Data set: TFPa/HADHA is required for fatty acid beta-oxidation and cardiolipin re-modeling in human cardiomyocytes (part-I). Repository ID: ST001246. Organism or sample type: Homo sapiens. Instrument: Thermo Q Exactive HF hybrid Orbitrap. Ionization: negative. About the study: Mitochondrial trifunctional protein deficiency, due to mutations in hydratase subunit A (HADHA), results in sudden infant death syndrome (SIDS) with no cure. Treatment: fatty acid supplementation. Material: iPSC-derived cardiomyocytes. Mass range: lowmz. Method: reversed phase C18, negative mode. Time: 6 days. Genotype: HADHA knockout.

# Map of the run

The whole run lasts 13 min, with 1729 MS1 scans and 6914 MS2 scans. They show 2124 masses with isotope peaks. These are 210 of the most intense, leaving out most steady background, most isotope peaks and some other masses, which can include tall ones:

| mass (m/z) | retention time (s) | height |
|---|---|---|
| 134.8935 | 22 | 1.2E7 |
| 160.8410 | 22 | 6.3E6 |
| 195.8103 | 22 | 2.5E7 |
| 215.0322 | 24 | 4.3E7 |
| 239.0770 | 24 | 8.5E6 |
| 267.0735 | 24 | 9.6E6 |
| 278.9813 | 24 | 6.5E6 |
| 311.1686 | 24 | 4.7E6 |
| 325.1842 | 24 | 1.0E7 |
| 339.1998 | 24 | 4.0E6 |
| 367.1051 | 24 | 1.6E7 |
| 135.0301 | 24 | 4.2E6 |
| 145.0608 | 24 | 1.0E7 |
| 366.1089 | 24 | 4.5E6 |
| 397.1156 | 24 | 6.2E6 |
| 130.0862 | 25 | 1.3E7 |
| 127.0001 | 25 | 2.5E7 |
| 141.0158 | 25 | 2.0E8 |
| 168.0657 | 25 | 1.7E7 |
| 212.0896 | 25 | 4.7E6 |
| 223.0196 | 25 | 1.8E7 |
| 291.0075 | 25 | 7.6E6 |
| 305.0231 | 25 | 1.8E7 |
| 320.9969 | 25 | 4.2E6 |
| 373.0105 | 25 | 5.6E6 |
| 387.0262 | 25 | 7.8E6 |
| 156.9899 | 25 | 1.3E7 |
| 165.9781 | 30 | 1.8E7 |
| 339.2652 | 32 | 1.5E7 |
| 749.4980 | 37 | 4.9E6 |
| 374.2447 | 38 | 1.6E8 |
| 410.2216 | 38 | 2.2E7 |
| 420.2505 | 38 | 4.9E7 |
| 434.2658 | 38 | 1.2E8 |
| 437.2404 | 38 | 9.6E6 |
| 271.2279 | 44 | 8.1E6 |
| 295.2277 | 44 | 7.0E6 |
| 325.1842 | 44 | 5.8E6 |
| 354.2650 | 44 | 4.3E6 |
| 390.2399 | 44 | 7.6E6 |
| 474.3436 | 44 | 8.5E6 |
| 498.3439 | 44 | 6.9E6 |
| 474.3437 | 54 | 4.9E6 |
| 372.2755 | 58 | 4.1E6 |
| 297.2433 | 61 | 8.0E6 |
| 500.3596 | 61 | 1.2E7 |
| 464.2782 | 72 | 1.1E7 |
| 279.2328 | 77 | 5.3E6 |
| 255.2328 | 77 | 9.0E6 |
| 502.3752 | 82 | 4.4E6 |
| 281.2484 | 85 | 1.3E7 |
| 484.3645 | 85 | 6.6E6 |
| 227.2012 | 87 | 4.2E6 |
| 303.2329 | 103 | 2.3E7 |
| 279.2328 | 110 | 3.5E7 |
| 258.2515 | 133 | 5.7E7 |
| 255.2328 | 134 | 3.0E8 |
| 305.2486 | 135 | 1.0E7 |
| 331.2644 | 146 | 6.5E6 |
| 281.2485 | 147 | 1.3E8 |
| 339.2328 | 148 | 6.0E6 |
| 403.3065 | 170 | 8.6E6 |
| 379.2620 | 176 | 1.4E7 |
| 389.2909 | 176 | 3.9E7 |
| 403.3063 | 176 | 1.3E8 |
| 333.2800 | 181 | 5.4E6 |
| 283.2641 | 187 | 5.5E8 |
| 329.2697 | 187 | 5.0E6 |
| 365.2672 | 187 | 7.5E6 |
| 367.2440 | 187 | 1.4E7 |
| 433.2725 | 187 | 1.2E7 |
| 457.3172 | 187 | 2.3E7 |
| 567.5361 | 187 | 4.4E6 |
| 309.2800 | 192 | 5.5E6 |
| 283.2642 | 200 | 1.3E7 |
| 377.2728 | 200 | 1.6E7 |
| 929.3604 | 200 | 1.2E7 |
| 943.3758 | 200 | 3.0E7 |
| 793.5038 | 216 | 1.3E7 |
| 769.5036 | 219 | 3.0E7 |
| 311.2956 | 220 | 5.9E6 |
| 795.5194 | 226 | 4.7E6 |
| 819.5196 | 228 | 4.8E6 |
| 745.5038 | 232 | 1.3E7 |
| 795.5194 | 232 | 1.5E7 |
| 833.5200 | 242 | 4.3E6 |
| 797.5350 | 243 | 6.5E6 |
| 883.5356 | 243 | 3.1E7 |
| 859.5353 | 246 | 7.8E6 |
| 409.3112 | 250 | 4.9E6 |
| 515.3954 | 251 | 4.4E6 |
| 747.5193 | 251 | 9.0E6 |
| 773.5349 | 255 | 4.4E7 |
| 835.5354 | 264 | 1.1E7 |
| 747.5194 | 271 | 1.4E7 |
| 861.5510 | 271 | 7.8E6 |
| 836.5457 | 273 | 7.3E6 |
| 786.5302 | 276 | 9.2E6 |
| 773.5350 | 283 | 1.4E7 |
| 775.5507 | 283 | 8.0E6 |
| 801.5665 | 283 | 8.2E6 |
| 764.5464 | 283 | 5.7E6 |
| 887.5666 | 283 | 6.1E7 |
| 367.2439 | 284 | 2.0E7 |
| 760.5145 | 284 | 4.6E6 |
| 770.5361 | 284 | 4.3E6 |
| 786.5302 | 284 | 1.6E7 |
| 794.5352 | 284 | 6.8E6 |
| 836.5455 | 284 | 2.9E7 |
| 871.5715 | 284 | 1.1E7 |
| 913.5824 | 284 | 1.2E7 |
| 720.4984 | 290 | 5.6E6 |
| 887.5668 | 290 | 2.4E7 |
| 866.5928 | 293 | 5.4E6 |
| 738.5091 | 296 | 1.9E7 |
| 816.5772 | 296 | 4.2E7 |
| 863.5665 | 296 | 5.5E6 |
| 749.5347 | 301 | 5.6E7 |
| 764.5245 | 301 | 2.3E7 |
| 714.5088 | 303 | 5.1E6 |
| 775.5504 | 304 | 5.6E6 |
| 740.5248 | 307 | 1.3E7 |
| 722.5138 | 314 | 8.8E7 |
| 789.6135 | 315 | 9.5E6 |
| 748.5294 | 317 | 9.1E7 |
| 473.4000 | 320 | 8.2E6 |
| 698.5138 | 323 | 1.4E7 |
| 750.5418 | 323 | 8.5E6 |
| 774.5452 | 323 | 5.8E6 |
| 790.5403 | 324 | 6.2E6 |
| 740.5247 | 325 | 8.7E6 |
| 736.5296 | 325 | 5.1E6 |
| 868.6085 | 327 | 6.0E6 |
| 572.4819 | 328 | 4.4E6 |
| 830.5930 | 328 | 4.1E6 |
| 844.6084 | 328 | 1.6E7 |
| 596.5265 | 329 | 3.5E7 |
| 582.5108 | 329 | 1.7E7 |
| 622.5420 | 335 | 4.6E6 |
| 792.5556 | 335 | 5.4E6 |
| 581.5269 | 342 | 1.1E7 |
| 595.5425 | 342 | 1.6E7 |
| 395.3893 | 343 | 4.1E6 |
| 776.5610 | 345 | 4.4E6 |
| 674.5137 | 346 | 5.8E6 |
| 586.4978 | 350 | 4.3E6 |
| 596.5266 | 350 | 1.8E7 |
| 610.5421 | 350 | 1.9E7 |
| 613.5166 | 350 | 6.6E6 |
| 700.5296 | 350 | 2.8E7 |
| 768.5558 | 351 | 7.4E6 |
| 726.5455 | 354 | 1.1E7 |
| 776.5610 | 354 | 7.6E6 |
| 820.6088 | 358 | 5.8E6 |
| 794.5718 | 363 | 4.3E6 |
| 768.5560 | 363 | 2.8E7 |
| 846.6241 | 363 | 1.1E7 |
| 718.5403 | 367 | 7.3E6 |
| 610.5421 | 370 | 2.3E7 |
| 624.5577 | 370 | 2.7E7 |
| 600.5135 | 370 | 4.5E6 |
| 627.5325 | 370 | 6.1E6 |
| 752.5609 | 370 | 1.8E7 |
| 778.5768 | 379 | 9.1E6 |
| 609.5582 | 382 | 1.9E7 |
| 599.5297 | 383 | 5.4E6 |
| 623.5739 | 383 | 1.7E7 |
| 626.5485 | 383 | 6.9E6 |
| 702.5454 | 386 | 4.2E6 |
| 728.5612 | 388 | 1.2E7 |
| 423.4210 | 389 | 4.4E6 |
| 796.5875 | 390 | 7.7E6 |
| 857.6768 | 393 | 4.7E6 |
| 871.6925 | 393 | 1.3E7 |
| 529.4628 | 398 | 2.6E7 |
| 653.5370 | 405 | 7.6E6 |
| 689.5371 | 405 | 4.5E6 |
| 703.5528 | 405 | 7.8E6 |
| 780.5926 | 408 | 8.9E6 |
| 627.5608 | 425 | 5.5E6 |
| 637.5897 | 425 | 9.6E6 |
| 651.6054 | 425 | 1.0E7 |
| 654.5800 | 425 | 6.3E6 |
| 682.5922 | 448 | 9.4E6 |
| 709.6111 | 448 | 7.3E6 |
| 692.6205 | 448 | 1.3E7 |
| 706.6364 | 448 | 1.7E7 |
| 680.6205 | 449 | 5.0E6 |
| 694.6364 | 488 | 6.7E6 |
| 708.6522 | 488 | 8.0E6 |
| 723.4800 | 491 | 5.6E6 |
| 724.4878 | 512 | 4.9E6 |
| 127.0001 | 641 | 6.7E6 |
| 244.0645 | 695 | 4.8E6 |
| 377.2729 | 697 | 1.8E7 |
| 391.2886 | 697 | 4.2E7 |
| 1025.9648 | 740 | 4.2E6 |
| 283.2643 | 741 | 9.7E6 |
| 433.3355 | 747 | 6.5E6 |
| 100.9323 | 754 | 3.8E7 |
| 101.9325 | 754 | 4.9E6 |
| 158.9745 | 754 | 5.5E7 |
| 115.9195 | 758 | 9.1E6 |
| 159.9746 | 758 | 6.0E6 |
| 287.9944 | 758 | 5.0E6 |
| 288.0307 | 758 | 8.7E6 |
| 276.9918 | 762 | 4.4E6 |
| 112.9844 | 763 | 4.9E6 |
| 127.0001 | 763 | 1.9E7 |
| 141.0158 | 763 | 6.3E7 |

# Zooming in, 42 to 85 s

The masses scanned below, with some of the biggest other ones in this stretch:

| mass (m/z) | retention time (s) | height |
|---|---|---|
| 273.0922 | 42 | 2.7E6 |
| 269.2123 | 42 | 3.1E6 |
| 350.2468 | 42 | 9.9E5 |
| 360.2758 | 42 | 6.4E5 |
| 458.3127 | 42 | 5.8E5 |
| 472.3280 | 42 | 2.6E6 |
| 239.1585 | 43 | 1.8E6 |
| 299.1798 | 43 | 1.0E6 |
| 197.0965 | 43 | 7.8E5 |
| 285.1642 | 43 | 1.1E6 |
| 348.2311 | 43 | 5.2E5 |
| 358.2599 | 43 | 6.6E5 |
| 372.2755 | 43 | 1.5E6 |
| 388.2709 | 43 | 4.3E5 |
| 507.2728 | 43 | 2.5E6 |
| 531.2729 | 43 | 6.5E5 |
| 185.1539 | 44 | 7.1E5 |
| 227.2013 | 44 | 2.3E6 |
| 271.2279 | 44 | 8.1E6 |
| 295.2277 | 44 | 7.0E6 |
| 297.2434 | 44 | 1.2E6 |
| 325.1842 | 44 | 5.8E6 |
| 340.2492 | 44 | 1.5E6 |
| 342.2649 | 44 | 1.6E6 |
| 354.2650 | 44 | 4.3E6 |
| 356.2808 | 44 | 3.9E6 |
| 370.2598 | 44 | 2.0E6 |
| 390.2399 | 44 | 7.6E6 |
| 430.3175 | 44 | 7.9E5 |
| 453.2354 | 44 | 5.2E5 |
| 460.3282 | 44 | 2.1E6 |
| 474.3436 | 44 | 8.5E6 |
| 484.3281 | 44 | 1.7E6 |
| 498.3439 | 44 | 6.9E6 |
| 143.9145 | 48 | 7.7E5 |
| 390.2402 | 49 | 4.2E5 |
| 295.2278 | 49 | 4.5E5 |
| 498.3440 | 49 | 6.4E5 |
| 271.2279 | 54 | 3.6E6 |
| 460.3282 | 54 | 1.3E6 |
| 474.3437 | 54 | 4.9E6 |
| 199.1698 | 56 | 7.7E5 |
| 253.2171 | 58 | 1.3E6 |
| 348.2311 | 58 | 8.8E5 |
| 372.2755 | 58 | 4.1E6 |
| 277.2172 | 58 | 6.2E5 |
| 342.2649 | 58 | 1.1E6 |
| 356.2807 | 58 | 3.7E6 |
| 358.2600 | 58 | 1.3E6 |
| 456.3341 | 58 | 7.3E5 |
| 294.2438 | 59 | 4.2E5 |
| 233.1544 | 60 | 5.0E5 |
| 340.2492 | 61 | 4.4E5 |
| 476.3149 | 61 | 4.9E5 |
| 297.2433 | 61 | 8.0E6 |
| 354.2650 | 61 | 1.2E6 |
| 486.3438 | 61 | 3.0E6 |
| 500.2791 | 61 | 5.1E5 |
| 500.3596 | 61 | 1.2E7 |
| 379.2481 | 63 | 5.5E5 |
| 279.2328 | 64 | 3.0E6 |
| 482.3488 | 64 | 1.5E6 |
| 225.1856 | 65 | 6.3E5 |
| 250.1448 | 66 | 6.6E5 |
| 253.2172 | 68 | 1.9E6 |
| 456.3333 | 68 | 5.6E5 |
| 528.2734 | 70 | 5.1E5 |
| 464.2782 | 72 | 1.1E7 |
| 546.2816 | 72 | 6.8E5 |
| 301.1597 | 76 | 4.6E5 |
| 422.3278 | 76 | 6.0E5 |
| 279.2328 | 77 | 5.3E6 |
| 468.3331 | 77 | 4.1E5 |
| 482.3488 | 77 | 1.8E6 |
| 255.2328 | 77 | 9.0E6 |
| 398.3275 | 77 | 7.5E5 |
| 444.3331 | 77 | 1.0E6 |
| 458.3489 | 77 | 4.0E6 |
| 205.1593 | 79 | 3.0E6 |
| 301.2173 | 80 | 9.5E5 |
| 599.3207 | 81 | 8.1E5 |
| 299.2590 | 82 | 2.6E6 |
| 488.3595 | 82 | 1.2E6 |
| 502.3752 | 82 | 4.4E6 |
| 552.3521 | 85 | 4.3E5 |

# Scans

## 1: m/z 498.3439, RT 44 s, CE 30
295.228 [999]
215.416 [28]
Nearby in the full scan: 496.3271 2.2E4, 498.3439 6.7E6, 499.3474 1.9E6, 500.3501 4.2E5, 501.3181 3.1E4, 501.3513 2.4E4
Best ion formula, uncertain: C27H48NO7-. A better scan would help confirm this.
Peaks: 295.228 C18H31O3-

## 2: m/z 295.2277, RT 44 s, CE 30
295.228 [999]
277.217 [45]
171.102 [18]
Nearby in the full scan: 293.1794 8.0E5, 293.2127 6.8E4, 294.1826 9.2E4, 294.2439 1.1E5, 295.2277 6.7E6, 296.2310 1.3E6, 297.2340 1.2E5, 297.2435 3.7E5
Comes out with scan 1, which has this ion among its fragments, so it may be a piece broken off in the ion source. Going by this scan only: Ion C18H31O3-, likely [M-H]- of C18H32O3; structure open. Likely class: Fatty Acyls.
Peaks: 295.228 C18H31O3- precursor; 277.217 C18H29O2- (loss of H2O); 171.102 C9H15O3-

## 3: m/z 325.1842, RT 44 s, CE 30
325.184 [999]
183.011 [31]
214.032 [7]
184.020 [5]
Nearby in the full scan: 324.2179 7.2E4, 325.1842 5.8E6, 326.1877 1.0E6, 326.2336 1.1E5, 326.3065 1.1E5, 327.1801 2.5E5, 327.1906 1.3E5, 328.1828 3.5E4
Ion C18H29O3S-, likely [M-H]- of C18H30O3S; structure open. Likely class: Benzene and substituted derivatives. A better scan would help confirm this.
Peaks: 325.184 C18H29O3S- precursor; 184.020 C8H8O3S-•; 183.011 C8H7O3S-
Chance of each structure for C18H30O3S [M-H]-: 0.16 4-dodecan-3-ylbenzenesulfonic acid, CCCCCCCCCC(CC)c1ccc(S(=O)(=O)O)cc1; 0.11 4-dodecan-6-ylbenzenesulfonic acid, CCCCCCC(CCCCC)c1ccc(S(=O)(=O)O)cc1; 0.06 4-dodecan-2-ylbenzenesulfonic acid, CCCCCCCCCCC(C)c1ccc(S(=O)(=O)O)cc1; 0.05 Dodecylbenzenesulfonic acid, CCCCCCCCCCCCc1ccc(S(=O)(=O)O)cc1; 0.62 none of these

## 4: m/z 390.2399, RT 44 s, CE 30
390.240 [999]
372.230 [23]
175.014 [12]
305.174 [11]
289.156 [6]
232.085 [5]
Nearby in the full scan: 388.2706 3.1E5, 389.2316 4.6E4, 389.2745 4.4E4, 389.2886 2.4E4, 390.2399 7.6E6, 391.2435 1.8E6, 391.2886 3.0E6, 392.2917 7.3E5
Ion C21H32N3O4-, likely [M-H]- of C21H33N3O4; structure open.
Peaks: 390.240 C21H32N3O4- precursor; 372.230 C21H30N3O3- (loss of H2O); 305.174 C16H23N3O3-•; 289.156 C16H21N2O3-; 232.085 C12H12N2O3-•
Chance of each structure for C21H33N3O4 [M-H]-: 0.14 CC(C)(C)C(=O)Nc1cc(NC(=O)C(C)(C)C)c(O)c(NC(=O)C(C)(C)C)c1 (in silico); 0.06 CC(C)(C)NC(=O)c1cc(NC(=O)C(C)(C)C)c(O)c(NC(=O)C(C)(C)C)c1; 0.03 CC(C)(C)NC(=O)c1cc(NC(=O)C(C)(C)C)cc(NC(=O)C(C)(C)C)c1O; 0.77 none of these

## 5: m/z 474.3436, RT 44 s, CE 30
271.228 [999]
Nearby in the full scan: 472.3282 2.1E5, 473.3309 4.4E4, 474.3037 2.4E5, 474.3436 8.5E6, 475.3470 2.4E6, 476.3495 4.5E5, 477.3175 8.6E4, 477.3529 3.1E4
Best ion formula, uncertain: C25H48NO7-. A better scan would help confirm this.
Peaks: 271.228 C16H31O3-

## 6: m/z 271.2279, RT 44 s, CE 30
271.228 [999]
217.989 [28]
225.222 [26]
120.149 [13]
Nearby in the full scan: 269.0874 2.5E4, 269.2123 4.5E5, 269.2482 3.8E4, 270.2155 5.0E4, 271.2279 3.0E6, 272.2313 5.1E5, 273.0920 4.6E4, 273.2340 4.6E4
Appears at about the same time as scan 5, whose fragments include this mass, so it may be a piece formed before the scan. Going by this scan only: Best ion formula, uncertain: C16H31O3-.

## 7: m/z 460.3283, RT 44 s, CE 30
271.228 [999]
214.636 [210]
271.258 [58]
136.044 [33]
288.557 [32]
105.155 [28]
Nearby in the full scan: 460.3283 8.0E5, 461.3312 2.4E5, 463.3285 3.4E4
Probably CAR 16:0;O, C23H45NO5, as [M+HCOO]-.
Peaks: 271.228 C16H31O3-

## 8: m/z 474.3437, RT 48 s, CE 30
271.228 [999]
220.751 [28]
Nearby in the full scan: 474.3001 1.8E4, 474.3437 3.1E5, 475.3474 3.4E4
Best ion formula, uncertain: C25H48NO7-. This ion alone may not settle the call.
Peaks: 271.228 C16H31O3-

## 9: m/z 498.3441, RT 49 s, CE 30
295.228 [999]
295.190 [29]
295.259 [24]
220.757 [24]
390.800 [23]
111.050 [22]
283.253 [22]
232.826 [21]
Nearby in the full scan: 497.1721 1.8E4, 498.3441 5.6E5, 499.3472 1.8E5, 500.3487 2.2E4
Best ion formula, uncertain: C27H48NO7-.
Peaks: 295.228 C18H31O3-

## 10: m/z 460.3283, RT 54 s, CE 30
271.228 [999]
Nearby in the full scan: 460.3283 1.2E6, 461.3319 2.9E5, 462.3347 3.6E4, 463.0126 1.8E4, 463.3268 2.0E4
Ion formula C24H46NO7-; adduct and structure open. Likely class: Fatty Acyls.
Peaks: 271.228 C16H31O3-

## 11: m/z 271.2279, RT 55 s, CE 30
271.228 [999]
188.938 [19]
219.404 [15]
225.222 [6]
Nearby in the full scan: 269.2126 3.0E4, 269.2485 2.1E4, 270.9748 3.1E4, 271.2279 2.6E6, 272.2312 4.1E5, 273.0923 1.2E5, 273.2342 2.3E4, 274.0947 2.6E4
Appears at about the same time as scan 8, whose fragments include this mass, so it may be a piece formed before the scan. Going by this scan only: Ion formula C16H31O3-; adduct and structure open. A better scan would help confirm this.

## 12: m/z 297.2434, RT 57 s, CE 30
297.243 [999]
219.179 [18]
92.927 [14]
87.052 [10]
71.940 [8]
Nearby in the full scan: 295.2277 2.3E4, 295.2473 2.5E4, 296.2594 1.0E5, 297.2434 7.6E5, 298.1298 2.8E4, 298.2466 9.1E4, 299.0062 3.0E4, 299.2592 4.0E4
Ion formula C18H33O3-; adduct and structure open. A better scan would help confirm this.

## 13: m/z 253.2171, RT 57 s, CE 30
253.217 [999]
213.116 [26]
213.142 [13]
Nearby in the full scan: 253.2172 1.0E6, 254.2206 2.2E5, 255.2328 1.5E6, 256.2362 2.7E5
Best ion formula, uncertain: C16H29O2-. May be an in-source fragment.

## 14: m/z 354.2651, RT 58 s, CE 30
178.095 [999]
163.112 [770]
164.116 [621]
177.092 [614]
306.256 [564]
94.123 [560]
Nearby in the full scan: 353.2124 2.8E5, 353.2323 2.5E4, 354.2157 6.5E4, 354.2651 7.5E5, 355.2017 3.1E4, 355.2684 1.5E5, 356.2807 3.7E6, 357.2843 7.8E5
Best ion formula, uncertain: C20H36NO4-. This ion alone may not settle the call.

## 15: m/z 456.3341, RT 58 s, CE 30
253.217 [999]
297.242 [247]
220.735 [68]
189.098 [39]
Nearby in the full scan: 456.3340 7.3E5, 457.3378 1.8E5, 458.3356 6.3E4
Best ion formula, uncertain: C25H46NO6-. Likely class: Fatty Acyls.
Peaks: 297.242 C18H33O3-; 253.217 C16H29O2-

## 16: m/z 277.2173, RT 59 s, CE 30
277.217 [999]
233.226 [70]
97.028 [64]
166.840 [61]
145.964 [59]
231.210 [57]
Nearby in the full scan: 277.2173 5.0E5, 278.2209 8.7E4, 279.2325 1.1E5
Best ion formula, uncertain: C18H29O2-. A better scan would help confirm this.

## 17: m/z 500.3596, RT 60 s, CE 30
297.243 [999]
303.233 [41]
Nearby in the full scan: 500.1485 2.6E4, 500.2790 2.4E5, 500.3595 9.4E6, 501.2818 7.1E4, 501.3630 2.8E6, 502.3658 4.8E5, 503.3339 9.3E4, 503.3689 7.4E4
Best ion formula, uncertain: C27H50NO7-. Likely class: Fatty Acyls.
Peaks: 297.243 C18H33O3-

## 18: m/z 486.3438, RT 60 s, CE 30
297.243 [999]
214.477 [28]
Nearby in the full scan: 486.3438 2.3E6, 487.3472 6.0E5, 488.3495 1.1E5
Elutes with scan 17, and together they fit one molecule, C25H47NO5, as [M+CH3COO]- there and [M+HCOO]- here. The ion is then C26H48NO7-.
Peaks: 297.243 C18H33O3-

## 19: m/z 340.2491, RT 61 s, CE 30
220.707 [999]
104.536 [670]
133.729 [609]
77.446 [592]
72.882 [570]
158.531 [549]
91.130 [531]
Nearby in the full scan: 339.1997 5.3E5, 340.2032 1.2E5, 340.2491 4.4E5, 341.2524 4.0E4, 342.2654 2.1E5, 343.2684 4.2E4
Elutes with scan 14, and the two masses fit one molecule, C18H33NO2, as [M+CH3COO]- there and [M+HCOO]- here. The ion is then C19H34NO4-.

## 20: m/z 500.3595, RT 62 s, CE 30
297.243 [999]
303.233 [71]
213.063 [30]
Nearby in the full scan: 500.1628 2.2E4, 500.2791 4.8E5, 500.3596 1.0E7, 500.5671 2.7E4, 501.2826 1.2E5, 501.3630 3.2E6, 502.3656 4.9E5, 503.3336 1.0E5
Tentatively the lipid CAR 18:1;O (C25H47NO5, [M+CH3COO]-).
Peaks: 297.243 C18H33O3-

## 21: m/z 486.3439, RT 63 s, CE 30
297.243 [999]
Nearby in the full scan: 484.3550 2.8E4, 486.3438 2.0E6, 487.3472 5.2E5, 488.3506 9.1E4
Comes out with scan 20, and together they fit one molecule, C25H47NO5, as [M+CH3COO]- there and [M+HCOO]- here. So this ion is probably C26H48NO7-.
Peaks: 297.243 C18H33O3-

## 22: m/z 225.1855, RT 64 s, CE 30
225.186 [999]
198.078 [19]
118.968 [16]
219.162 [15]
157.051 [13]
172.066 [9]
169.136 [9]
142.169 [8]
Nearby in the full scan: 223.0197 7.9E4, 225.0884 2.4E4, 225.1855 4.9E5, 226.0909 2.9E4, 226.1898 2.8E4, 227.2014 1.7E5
Best ion formula, uncertain: C14H25O2-.

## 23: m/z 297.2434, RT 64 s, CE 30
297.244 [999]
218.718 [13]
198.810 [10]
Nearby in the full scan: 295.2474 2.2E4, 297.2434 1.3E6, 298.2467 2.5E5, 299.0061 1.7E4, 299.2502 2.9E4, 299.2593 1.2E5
Appears at about the same time as scan 20, whose fragments include this mass, so it may be a piece broken off in the ion source. Going by this scan only: Best ion formula, uncertain: C18H33O3-. May be an in-source fragment.

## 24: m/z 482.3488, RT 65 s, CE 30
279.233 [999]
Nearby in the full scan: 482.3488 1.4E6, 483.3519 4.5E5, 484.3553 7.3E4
Best ion formula, uncertain: C27H48NO6-. This ion alone may not settle the call.
Peaks: 279.233 C18H31O2-

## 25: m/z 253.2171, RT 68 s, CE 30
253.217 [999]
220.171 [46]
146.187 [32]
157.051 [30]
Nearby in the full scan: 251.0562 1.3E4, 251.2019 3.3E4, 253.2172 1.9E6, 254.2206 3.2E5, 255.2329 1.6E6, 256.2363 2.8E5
Best ion formula, uncertain: C16H29O2-. May be an in-source fragment.

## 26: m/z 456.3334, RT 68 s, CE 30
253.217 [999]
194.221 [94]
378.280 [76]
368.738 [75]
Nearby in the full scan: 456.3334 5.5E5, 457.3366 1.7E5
Best ion formula, uncertain: C25H46NO6-. Likely class: Fatty Acyls.
Peaks: 253.217 C16H29O2-

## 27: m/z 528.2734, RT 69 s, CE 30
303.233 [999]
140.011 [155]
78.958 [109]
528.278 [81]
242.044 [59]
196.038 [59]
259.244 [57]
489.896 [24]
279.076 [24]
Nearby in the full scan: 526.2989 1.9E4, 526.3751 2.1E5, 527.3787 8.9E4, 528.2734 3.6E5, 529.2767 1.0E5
Ion C26H43NO8P-, likely [M-H]- of C26H44NO8P; structure open. Likely class: Glycerophospholipids.
Peaks: 528.278 C26H43NO8P- precursor; 303.233 C20H31O2-; 259.244 C19H31-; 242.044 C6H13NO7P-; 196.038 C5H11NO5P-; 140.011 C2H7NO4P-
Chance of each structure for C26H44NO8P [M-H]-: 0.12 CCCCCC=CCC=CCC=CCC=CCCCC(=O)OC(COC=O)COP(=O)(O)OCCN (in silico); 0.06 CCCCCC=CCC=CCC=CCC=CCCCC(=O)OCC(COP(=O)(O)OCCN)OC=O (in silico); 0.82 none of these

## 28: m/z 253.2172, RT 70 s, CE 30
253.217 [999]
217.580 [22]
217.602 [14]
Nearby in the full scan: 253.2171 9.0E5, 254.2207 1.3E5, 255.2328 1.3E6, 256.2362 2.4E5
Best ion formula, uncertain: C16H29O2-. May be an in-source fragment.

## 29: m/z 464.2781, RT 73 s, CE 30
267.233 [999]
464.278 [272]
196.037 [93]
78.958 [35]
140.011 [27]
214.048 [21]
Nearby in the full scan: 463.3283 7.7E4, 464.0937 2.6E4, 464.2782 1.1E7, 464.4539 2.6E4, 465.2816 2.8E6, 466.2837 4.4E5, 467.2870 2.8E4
Level 3: LPE 17:1 | C22H44NO7P | [M-H]-.
Peaks: 464.278 C22H43NO7P- precursor; 267.233 C17H31O2-; 196.037 C5H11NO5P-

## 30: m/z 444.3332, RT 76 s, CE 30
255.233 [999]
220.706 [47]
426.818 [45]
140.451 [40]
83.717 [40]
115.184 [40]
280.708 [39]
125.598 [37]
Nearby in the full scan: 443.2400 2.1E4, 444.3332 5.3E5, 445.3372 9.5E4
Ion formula C24H46NO6-; adduct and structure open.
Peaks: 255.233 C16H31O2-

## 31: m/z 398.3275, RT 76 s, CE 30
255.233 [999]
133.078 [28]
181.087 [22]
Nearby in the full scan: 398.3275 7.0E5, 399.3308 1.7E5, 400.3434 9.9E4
Elutes with scan 30, and together they fit one molecule, C23H45NO4, as [M+HCOO]- there and [M-H]- here. So this ion is probably C23H44NO4-.
Peaks: 255.233 C16H31O2-

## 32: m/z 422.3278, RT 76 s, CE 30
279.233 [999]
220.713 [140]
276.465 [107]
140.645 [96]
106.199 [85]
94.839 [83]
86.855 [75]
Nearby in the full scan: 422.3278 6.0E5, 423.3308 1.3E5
Ion C25H44NO4-, likely [M-H]- of C25H45NO4; structure open. Likely class: Fatty Acyls. A better scan would help confirm this.
Peaks: 279.233 C18H31O2-

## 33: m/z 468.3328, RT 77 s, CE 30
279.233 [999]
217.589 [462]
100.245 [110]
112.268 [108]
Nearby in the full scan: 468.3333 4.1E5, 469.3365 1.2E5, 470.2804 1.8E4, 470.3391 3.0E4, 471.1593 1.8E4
Comes out with scan 32, and together they fit one molecule, C25H45NO4, as [M-H]- there and [M+HCOO]- here. The ion is then C26H46NO6-.
Peaks: 279.233 C18H31O2-

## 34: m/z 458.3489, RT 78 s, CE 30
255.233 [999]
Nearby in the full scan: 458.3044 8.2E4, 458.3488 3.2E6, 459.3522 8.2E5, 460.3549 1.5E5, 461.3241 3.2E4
Comes out with scan 31, and together they fit one molecule, C23H45NO4, as [M-H]- there and [M+CH3COO]- here. That would make the ion C25H48NO6-.
Peaks: 255.233 C16H31O2-

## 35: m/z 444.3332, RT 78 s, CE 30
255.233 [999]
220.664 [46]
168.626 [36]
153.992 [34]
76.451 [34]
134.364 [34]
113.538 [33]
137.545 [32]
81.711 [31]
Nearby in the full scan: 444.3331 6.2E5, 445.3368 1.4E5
Appears at about the same time as scan 31, and together they fit one molecule, C23H45NO4, as [M-H]- there and [M+HCOO]- here. That would make the ion C24H46NO6-.
Peaks: 255.233 C16H31O2-

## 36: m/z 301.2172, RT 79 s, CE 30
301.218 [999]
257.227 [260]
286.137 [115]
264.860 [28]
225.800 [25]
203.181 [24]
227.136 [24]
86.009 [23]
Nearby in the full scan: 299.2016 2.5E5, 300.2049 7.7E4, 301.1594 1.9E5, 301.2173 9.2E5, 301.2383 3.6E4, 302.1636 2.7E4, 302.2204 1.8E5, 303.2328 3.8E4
Ion C20H29O2-, likely [M-H]- of C20H30O2; structure open. A better scan would help confirm this.
Peaks: 301.218 C20H29O2- precursor; 257.227 C19H29- (loss of CO2); 203.181 C15H23- (loss of C5H6O2)

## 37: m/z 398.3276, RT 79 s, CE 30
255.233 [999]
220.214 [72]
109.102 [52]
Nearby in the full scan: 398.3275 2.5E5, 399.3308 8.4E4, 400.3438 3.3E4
Elutes with scan 30, and together they fit one molecule, C23H45NO4, as [M+HCOO]- there and [M-H]- here. So this ion is probably C23H44NO4-.
Peaks: 255.233 C16H31O2-; 109.102 C8H13-

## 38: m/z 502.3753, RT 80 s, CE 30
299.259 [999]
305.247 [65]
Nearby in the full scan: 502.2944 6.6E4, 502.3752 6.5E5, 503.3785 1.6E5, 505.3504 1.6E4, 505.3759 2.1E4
Best ion formula, uncertain: C27H52NO7-. This ion alone may not settle the call.
Peaks: 299.259 C18H35O3-

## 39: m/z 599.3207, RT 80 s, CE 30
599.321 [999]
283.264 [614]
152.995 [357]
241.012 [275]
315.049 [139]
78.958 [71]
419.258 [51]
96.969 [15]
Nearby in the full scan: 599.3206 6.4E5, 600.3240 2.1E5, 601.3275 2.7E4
[M-H]- of LPI 18:0, C27H53O12P (rule-based lipid annotation).
Peaks: 599.321 C27H52O12P- precursor; 315.049 C9H16O10P-; 283.264 C18H35O2-; 241.012 C6H10O8P-; 152.995 C3H6O5P-

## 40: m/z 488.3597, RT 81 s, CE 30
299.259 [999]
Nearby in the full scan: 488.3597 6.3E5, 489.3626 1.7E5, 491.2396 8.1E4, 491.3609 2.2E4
Probably CAR 18:0;O, C25H49NO5, as [M+HCOO]-.
Peaks: 299.259 C18H35O3-

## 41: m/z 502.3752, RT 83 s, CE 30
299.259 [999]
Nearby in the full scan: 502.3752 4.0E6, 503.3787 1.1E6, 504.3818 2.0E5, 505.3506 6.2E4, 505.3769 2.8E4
Comes out with scan 40, and together they fit one molecule, C25H49NO5, as [M+HCOO]- there and [M+CH3COO]- here. The ion is then C27H52NO7-.
Peaks: 299.259 C18H35O3-

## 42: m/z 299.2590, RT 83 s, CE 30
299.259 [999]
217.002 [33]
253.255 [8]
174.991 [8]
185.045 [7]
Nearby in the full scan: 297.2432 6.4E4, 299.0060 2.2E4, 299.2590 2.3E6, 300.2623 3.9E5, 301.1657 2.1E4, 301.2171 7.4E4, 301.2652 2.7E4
Elutes with scan 38, whose fragments include this mass, so it may be a piece formed before the scan. Going by this scan only: Best ion formula, uncertain: C18H35O3-. May be an in-source fragment.

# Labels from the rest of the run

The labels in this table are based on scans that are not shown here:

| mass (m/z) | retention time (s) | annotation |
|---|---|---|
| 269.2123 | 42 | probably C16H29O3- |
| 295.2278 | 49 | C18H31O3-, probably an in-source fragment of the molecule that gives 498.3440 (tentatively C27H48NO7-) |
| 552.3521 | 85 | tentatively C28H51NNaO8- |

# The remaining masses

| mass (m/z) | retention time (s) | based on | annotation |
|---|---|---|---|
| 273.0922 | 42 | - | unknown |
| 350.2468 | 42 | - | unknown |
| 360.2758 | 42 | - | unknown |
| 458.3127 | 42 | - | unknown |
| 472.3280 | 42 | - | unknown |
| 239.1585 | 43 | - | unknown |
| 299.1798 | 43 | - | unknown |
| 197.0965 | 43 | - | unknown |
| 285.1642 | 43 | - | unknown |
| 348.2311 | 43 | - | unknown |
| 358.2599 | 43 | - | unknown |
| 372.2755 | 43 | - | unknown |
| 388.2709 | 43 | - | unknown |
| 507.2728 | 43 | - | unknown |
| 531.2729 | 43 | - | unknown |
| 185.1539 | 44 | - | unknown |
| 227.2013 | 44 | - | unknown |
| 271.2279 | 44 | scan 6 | tentatively C16H31O3- |
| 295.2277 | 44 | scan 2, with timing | C18H31O3-, probably an in-source fragment of the molecule that gives 498.3439 (tentatively C27H48NO7-) |
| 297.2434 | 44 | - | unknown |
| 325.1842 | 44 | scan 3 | probably C18H30O3S [M-H]- |
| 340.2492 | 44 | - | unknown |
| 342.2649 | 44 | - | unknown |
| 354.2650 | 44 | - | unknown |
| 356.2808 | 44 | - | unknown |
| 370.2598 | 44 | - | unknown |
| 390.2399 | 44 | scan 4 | probably C21H33N3O4 [M-H]- |
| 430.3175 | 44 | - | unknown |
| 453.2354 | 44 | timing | probably [M+NO3]- of the molecule that gives 390.2399 (C21H33N3O4) |
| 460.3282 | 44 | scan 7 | likely CAR 16:0;O, C23H45NO5 [M+HCOO]- |
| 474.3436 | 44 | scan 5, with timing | probably [M+CH3COO]- of the molecule that gives 460.3282 (likely CAR 16:0;O) |
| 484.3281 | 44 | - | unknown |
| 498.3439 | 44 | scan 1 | tentatively C27H48NO7- |
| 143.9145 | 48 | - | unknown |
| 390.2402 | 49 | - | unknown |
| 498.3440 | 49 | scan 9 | tentatively C27H48NO7- |
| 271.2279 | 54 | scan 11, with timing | C16H31O3-, probably an in-source fragment of the molecule that gives 474.3437 (tentatively C25H48NO7-) |
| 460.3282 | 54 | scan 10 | C24H46NO7- |
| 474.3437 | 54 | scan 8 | tentatively C25H48NO7- |
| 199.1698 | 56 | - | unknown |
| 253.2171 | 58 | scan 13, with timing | C16H29O2-, probably an in-source fragment of the molecule that gives 456.3341 (tentatively C25H46NO6-) |
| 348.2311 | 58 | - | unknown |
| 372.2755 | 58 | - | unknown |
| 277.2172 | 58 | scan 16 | tentatively C18H29O2- |
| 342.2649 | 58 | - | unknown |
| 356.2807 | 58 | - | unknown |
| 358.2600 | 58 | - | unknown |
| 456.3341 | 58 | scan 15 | tentatively C25H46NO6- |
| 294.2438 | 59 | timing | probably [M-H]- of the molecule that gives 354.2650 (tentatively C18H33NO2) |
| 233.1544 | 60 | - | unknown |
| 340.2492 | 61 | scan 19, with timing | probably [M+HCOO]- of the molecule that gives 354.2650 (tentatively C18H33NO2) |
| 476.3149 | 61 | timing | probably [M+Cl]- of the molecule that gives 500.3596 (tentatively CAR 18:1;O) |
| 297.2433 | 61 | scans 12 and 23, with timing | C18H33O3-, probably an in-source fragment of the molecule that gives 500.3596 (tentatively CAR 18:1;O) |
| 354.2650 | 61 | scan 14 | tentatively C20H36NO4-, which with 294.2438 and 340.2492 fits [M+CH3COO]- of C18H33NO2 |
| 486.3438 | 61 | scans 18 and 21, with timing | probably [M+HCOO]- of the molecule that gives 500.3596 (tentatively CAR 18:1;O) |
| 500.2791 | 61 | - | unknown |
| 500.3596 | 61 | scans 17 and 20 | tentatively CAR 18:1;O, C25H47NO5 [M+CH3COO]- |
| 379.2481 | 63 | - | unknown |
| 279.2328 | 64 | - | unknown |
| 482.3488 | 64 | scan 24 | tentatively C27H48NO6- |
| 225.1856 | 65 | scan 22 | tentatively C14H25O2- |
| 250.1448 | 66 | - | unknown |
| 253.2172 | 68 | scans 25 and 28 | tentatively C16H29O2- |
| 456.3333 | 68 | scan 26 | tentatively C25H46NO6- |
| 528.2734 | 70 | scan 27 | probably C26H44NO8P [M-H]- |
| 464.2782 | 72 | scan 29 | LPE 17:1, C22H44NO7P [M-H]- |
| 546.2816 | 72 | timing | probably [M-H+CH3COONa]- of the molecule that gives 464.2782 (LPE 17:1) |
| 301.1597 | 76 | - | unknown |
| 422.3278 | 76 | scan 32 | probably C25H45NO4 [M-H]- |
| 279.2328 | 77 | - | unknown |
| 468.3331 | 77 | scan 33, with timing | probably [M+HCOO]- of the molecule that gives 422.3278 (C25H45NO4) |
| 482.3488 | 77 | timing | probably [M+CH3COO]- of the molecule that gives 422.3278 (C25H45NO4) |
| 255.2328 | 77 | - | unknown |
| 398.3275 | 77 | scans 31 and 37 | probably C23H45NO4 [M-H]- |
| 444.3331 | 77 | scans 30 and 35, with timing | probably [M+HCOO]- of the molecule that gives 398.3275 (C23H45NO4) |
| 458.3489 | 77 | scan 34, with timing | probably [M+CH3COO]- of the molecule that gives 398.3275 (C23H45NO4) |
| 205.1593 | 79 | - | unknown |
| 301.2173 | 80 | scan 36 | probably C20H30O2 [M-H]- |
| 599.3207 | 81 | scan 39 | LPI 18:0, C27H53O12P [M-H]- |
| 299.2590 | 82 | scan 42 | tentatively C18H35O3- |
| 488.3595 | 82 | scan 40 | likely CAR 18:0;O, C25H49NO5 [M+HCOO]- |
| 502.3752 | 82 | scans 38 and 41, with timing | probably [M+CH3COO]- of the molecule that gives 488.3595 (likely CAR 18:0;O) |

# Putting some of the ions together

- At 44 s, 2 masses probably come from one molecule, likely CAR 16:0;O (C23H45NO5): 460.3282 [M+HCOO]- and 474.3436 [M+CH3COO]-.
- At 44 s, 2 masses probably come from one molecule, C21H33N3O4: 390.2399 [M-H]- and 453.2354 [M+NO3]-.
- At 61 s, 4 masses probably come from one molecule, tentatively CAR 18:1;O (C25H47NO5): 500.3596 [M+CH3COO]-, 486.3438 [M+HCOO]-, 476.3149 [M+Cl]- and 297.2433 fragment.
- At 61 s, 3 masses probably come from one molecule, C18H33NO2: 354.2650 [M+CH3COO]-, 294.2438 [M-H]- and 340.2492 [M+HCOO]-.
- At 72 s, 2 masses probably come from one molecule, LPE 17:1 (C22H44NO7P): 464.2782 [M-H]- and 546.2816 [M-H+CH3COONa]-.
- At 76 s, 3 masses probably come from one molecule, C25H45NO4: 422.3278 [M-H]-, 468.3331 [M+HCOO]- and 482.3488 [M+CH3COO]-.
- At 77 s, 3 masses probably come from one molecule, C23H45NO4: 398.3275 [M-H]-, 444.3331 [M+HCOO]- and 458.3489 [M+CH3COO]-.
- At 82 s, 2 masses probably come from one molecule, likely CAR 18:0;O (C25H49NO5): 488.3595 [M+HCOO]- and 502.3752 [M+CH3COO]-.